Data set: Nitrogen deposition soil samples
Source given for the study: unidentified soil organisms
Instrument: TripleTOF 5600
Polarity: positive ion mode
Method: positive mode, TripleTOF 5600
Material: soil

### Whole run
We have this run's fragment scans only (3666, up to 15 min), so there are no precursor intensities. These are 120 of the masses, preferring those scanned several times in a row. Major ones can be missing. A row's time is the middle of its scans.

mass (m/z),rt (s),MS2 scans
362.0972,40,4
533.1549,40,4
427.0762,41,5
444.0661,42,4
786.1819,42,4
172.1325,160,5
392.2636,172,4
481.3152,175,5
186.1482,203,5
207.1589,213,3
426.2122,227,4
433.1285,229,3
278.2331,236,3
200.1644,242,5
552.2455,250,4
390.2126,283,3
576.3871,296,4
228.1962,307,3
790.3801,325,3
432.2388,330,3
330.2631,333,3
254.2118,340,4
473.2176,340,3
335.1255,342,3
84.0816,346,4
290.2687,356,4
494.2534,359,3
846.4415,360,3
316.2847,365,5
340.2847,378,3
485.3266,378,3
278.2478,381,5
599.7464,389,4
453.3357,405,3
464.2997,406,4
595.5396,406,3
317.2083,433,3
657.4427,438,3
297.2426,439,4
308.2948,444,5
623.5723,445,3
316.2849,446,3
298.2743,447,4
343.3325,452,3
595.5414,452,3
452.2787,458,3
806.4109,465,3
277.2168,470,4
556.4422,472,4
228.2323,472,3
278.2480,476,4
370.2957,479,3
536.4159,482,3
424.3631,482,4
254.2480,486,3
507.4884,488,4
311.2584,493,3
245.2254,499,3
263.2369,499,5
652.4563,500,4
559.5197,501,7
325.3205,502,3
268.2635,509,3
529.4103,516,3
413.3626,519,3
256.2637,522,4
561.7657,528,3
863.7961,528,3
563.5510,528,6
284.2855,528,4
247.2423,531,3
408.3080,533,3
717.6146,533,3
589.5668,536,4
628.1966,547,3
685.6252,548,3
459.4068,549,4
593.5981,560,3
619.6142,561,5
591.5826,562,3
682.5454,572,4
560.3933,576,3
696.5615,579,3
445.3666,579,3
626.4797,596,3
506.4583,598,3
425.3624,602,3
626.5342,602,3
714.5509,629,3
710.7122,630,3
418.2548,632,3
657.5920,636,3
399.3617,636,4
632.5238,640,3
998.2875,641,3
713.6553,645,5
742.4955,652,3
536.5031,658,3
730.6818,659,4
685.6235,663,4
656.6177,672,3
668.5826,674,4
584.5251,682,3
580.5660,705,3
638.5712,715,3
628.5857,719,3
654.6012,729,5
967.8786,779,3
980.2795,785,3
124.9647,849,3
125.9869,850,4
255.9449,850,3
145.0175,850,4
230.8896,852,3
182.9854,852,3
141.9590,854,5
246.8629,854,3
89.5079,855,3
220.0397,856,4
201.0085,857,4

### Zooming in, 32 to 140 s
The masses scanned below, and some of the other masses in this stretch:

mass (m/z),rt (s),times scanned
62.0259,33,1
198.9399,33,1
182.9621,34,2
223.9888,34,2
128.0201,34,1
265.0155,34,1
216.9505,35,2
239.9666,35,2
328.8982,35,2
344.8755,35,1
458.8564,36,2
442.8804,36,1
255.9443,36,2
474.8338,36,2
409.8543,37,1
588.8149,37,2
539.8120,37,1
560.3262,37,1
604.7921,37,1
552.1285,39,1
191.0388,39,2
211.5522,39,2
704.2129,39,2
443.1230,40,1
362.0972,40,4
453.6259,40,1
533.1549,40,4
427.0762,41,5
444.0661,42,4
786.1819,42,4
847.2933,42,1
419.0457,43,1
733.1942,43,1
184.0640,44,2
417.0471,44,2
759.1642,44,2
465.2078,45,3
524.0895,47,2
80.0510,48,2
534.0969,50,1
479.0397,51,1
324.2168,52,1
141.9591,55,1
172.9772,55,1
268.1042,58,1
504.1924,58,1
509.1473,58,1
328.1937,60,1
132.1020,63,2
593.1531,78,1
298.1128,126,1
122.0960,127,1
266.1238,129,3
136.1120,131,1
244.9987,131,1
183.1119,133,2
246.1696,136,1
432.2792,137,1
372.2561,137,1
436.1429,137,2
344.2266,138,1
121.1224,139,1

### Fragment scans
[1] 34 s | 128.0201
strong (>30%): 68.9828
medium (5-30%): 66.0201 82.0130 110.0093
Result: Probably not a sample metabolite as such: magnesium adduct ion, MgC3H6NO3+.

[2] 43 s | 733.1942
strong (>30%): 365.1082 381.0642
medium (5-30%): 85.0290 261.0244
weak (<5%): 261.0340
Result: Ion formula probably C32H38NaO18+.
Fragment ions:
- 85.0290: C4H5O2+
- 261.0244: C9H9O9+

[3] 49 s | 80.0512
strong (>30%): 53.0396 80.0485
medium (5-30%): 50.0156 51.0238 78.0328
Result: The ion is C5H6N+. Likely class: Pyridines and derivatives.
Fragment ions:
- 50.0156: C4H2+•
- 51.0238: C4H3+ (CH3N lost)
- 53.0396: C4H5+ (HCN lost)
- 80.0485: precursor

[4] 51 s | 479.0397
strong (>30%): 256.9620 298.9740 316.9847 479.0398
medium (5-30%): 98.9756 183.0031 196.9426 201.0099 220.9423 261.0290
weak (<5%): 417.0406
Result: Ion formula probably C22H20ClO6S2+.
Fragment ions:
- 98.9756: H3O4S+
- 183.0031: C9H8ClS+
- 201.0099: C12H6ClO+
- 417.0406: C21H18ClO3S2+ (CH2O3 lost)
- 479.0398: precursor

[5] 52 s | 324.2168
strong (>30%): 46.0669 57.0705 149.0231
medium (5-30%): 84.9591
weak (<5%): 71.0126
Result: Likely formula C18H26O4 ([M+NH4]+, ion C18H30NO4+).
Fragment ions:
- 57.0705: C4H9+
- 71.0126: C3H3O2+
- 149.0231: C8H5O3+
Possible structures for C18H26O4 [M+NH4]+ (probability):
- CCCCOC(=O)c1ccccc1C(=O)OCC(CC)CC 6%
- 1-O-butyl 2-O-hexyl benzene-1,2-dicarboxylate, CCCCCCOC(=O)c1ccccc1C(=O)OCCCC 5%
- not listed 89%

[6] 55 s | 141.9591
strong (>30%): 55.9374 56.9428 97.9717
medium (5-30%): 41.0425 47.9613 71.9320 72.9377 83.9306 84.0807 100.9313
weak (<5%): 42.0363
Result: Likely inorganic or metal-containing ion.

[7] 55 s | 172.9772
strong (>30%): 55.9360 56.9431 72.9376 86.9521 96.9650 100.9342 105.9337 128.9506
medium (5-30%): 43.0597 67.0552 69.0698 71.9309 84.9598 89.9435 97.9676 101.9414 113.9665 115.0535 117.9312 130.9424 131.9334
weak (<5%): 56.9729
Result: Likely inorganic or metal-containing ion.

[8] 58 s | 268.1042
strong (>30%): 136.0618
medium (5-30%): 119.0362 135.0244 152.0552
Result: Tentatively Adenosine, Nc1ncnc2c1ncn2C1OC(CO)C(O)C1O or a related isomer (C10H13N5O4, [M+H]+).
Fragment ions:
- 119.0362: C5H3N4+ (C5H11NO4 lost)
- 136.0618: C5H6N5+ (C5H8O4 lost)
Possible structures for C10H13N5O4 [M+H]+ (probability):
- Adenosine, Nc1ncnc2c1ncn2C1OC(CO)C(O)C1O 36%
- 2-(hydroxymethyl)-5-(2-imino-1H-purin-9-yl)oxolane-3,4-diol, N=c1nc2c(c[nH]1)ncn2C1OC(CO)C(O)C1O 4%
- not listed 60%

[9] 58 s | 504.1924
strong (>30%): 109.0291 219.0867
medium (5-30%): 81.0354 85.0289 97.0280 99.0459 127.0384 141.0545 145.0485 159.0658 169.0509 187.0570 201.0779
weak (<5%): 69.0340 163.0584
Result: Likely formula C18H30O15 ([M+NH4]+, ion C18H34NO15+).
Fragment ions:
- 69.0340: C4H5O+
- 85.0289: C4H5O2+
- 97.0280: C5H5O2+
- 109.0291: C6H5O2+
- 127.0384: C6H7O3+
- 141.0545: C7H9O3+
- 145.0485: C6H9O4+
- 159.0658: C7H11O4+
- 169.0509: C8H9O4+
- 201.0779: C12H11NO2+•
- 219.0867: C9H15O6+

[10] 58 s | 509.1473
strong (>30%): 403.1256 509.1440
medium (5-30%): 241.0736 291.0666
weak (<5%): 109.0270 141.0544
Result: Appears at about the same time as scan 9, and together they fit one molecule, C18H30O15, as [M+NH4]+ there and [M+Na]+ here. That would make the ion C18H30NaO15+.
Fragment ions:
- 109.0270: C4H6NaO2+
- 141.0544: C7H9O3+
- 291.0666: C9H16NaO9+
- 403.1256: C17H23O11+
- 509.1440: precursor

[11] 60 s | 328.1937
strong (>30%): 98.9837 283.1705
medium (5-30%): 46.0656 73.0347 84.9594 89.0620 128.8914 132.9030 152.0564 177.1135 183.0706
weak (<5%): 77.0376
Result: Neutral losses: CH3NO to 283.1705. Small ions: 46.0656 C2H8N+. Formula: undetermined. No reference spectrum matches.

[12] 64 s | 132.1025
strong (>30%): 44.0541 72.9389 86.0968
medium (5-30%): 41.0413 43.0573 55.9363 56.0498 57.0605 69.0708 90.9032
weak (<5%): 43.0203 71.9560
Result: Likely formula C6H13NO2 ([M+H]+, ion C6H14NO2+). Likely class: Carboxylic acids and derivatives.
Fragment ions:
- 56.0498: C3H6N+ (C3H8O2 lost)
- 69.0708: C5H9+ (CH5NO2 lost)
- 86.0968: C5H12N+ (CH2O2 lost)
Possible structures for C6H13NO2 [M+H]+ (probability):
- Isoleucine, CCC(C)C(N)C(=O)O 39%
- Leucine, CC(C)CC(N)C(=O)O 6%
- not listed 55%

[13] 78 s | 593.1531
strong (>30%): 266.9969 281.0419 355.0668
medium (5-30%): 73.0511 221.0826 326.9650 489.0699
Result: Likely siloxane background ion.

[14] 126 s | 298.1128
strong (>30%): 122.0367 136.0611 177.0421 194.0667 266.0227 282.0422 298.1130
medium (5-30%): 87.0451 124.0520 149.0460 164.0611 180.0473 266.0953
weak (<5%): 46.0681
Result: Neutral losses: C6H10O5 to 136.0611. Small ions: 87.0451 C4H7O2+. Formula: undetermined. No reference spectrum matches.

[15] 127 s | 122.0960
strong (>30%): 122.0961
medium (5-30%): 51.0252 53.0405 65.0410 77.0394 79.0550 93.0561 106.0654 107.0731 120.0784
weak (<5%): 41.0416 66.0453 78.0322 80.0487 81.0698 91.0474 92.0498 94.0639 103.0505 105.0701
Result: The ion is C8H12N+.
Fragment ions:
- 77.0394: C6H5+ (C2H7N lost)
- 79.0550: C6H7+ (C2H5N lost)
- 80.0487: C5H6N+ (C3H6 lost)
- 81.0698: C6H9+ (C2H3N lost)
- 92.0498: C6H6N+ (C2H6 lost)
- 93.0561: C6H7N+•
- 94.0639: C6H8N+ (C2H4 lost)
- 105.0701: C8H9+ (NH3 lost)
- 106.0654: C7H8N+ (CH4 lost)
- 107.0731: C7H9N+•
- 122.0961: precursor

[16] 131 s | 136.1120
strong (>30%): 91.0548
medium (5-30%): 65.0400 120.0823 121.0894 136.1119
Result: Neutral losses: C2H7N to 91.0548. Small ions: 91.0548 C7H7+. Often a marker: 91.0548 (benzyl or tropylium); isomers are possible. Tentative formulas, best first: C9H14N+ 0.85. The first would be C9H13N as [M+H]+. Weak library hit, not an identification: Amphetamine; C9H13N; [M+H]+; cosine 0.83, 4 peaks.

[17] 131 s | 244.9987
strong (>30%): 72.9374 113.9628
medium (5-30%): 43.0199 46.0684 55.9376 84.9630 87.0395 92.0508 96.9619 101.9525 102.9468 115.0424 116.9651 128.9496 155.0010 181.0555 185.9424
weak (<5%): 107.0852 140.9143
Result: Likely metal adduct ion.

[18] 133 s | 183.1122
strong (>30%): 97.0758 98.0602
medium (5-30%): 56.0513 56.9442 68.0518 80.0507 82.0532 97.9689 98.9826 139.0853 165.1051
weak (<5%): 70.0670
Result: Tentative formulas, best first: C9H15N2O2+ 0.73. The first would be C9H14N2O2 as [M+H]+. Assuming C9H15N2O2+: assigned ions: 98.0602 C5H8NO+, 97.0758 C5H9N2+. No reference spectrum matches.

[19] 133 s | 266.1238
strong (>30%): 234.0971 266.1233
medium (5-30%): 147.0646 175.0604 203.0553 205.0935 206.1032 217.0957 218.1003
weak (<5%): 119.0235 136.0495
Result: Likely formula C11H15N5O3 ([M+H]+, ion C11H16N5O3+).
Fragment ions:
- 136.0495: C6H6N3O+ (C5H10N2O2 lost)
- 175.0604: C8H7N4O+ (C3H9NO2 lost)
- 203.0553: C9H7N4O2+
- 206.1032: C9H12N5O+ (C2H4O2 lost)
- 234.0971: C10H12N5O2+ (CH4O lost)
- 266.1233: precursor

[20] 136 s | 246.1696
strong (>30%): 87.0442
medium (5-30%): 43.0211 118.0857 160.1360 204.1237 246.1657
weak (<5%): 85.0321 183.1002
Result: The ion is C12H24NO4+.
Fragment ions:
- 87.0442: C4H7O2+ (C8H17NO2 lost)
- 118.0857: C5H12NO2+ (C7H12O2 lost)
- 183.1002: C10H15O3+
- 204.1237: C9H18NO4+ (C3H6 lost)

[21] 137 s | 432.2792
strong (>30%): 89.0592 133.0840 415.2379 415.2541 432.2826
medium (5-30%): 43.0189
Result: [M+NH4]+ of C18H38O10, probably Nonaethylene glycol, OCCOCCOCCOCCOCCOCCOCCOCCOCCO. A better scan would help confirm this.
Fragment ions:
- 43.0189: C2H3O+
- 89.0592: C4H9O2+ from *CCOCCO
- 415.2541: C18H39O10+ (NH3 lost)
- 432.2826: precursor
Possible structures for C18H38O10 [M+NH4]+ (probability):
- Nonaethylene glycol, OCCOCCOCCOCCOCCOCCOCCOCCOCCO 73%
- not listed 27%

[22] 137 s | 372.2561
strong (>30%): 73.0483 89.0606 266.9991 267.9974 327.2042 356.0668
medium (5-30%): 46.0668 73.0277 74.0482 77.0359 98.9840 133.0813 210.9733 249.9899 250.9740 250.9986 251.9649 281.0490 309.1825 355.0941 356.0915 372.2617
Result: Small ions: 89.0606 C4H9O2+, 73.0277 C3H5O2+. Often a marker: 89.0606 (polyethylene glycol unit); isomers are possible. Formula: undetermined. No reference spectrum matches.

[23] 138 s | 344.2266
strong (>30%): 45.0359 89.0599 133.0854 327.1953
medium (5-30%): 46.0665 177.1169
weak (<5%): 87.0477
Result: Ion formula probably C14H34NO8+. The call may need more than this one scan.
Fragment ions:
- 89.0599: C4H9O2+
- 133.0854: C6H13O3+
Possible structures for C14H30O8 [M+NH4]+ (probability):
- heptaethylene glycol, OCCOCCOCCOCCOCCOCCOCCO 51%
- not listed 49%

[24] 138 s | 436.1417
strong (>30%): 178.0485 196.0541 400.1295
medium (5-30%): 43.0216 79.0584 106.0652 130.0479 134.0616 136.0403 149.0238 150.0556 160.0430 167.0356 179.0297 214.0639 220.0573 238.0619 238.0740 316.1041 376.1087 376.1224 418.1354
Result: The ion is C17H26NO12+. A better scan would help confirm this. Much of the strong signal is not assigned to this ion.

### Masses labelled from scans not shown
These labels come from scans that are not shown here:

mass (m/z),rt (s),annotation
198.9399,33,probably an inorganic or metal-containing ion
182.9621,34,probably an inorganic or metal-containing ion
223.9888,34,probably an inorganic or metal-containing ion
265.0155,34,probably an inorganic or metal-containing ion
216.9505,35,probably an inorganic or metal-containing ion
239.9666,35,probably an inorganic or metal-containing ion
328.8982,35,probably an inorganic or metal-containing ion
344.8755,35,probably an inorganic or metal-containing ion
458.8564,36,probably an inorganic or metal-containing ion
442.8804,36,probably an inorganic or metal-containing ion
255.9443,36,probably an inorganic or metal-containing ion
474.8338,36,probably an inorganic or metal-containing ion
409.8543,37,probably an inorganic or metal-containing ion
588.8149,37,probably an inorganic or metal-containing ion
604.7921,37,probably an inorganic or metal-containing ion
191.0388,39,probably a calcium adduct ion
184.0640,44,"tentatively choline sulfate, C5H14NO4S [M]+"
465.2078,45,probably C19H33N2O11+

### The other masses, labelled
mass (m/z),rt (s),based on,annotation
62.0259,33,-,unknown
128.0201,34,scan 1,probably a magnesium adduct ion
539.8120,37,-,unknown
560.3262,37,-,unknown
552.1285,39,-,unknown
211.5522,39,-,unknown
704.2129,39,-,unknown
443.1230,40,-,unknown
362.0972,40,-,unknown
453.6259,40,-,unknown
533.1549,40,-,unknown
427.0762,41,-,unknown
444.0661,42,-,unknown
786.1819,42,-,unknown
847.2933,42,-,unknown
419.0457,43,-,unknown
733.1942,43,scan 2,tentatively C32H38NaO18+
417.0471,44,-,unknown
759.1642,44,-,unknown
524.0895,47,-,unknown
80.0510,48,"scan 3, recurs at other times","C5H6N+ (perhaps background, or a peak's tail)"
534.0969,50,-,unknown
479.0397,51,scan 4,tentatively C22H20ClO6S2+
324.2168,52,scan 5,probably C18H26O4 [M+NH4]+
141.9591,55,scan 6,probably an inorganic or metal-containing ion
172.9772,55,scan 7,probably an inorganic or metal-containing ion
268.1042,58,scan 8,"tentatively Adenosine or an isomer, C10H13N5O4 [M+H]+"
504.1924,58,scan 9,probably C18H30O15 [M+NH4]+
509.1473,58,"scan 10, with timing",probably [M+Na]+ of the molecule that gives 504.1924 (C18H30O15)
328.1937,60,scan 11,unknown
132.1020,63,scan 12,probably C6H13NO2 [M+H]+
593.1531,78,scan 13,probably a siloxane background ion
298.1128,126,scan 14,unknown
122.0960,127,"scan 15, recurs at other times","C8H12N+ (perhaps background, or a peak's tail)"
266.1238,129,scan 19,probably C11H15N5O3 [M+H]+
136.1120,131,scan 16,unknown
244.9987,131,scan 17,probably a metal adduct ion
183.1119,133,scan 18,unknown
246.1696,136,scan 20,C12H24NO4+
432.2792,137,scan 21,"likely Nonaethylene glycol, C18H38O10 [M+NH4]+, usually a lab contaminant"
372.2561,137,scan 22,unknown
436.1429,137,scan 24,probably C17H26NO12+ (the spectrum may be mixed)
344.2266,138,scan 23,tentatively C14H34NO8+
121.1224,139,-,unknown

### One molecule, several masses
- At 58 s, 2 masses probably come from one molecule, C18H30O15: 504.1924 [M+NH4]+ and 509.1473 [M+Na]+.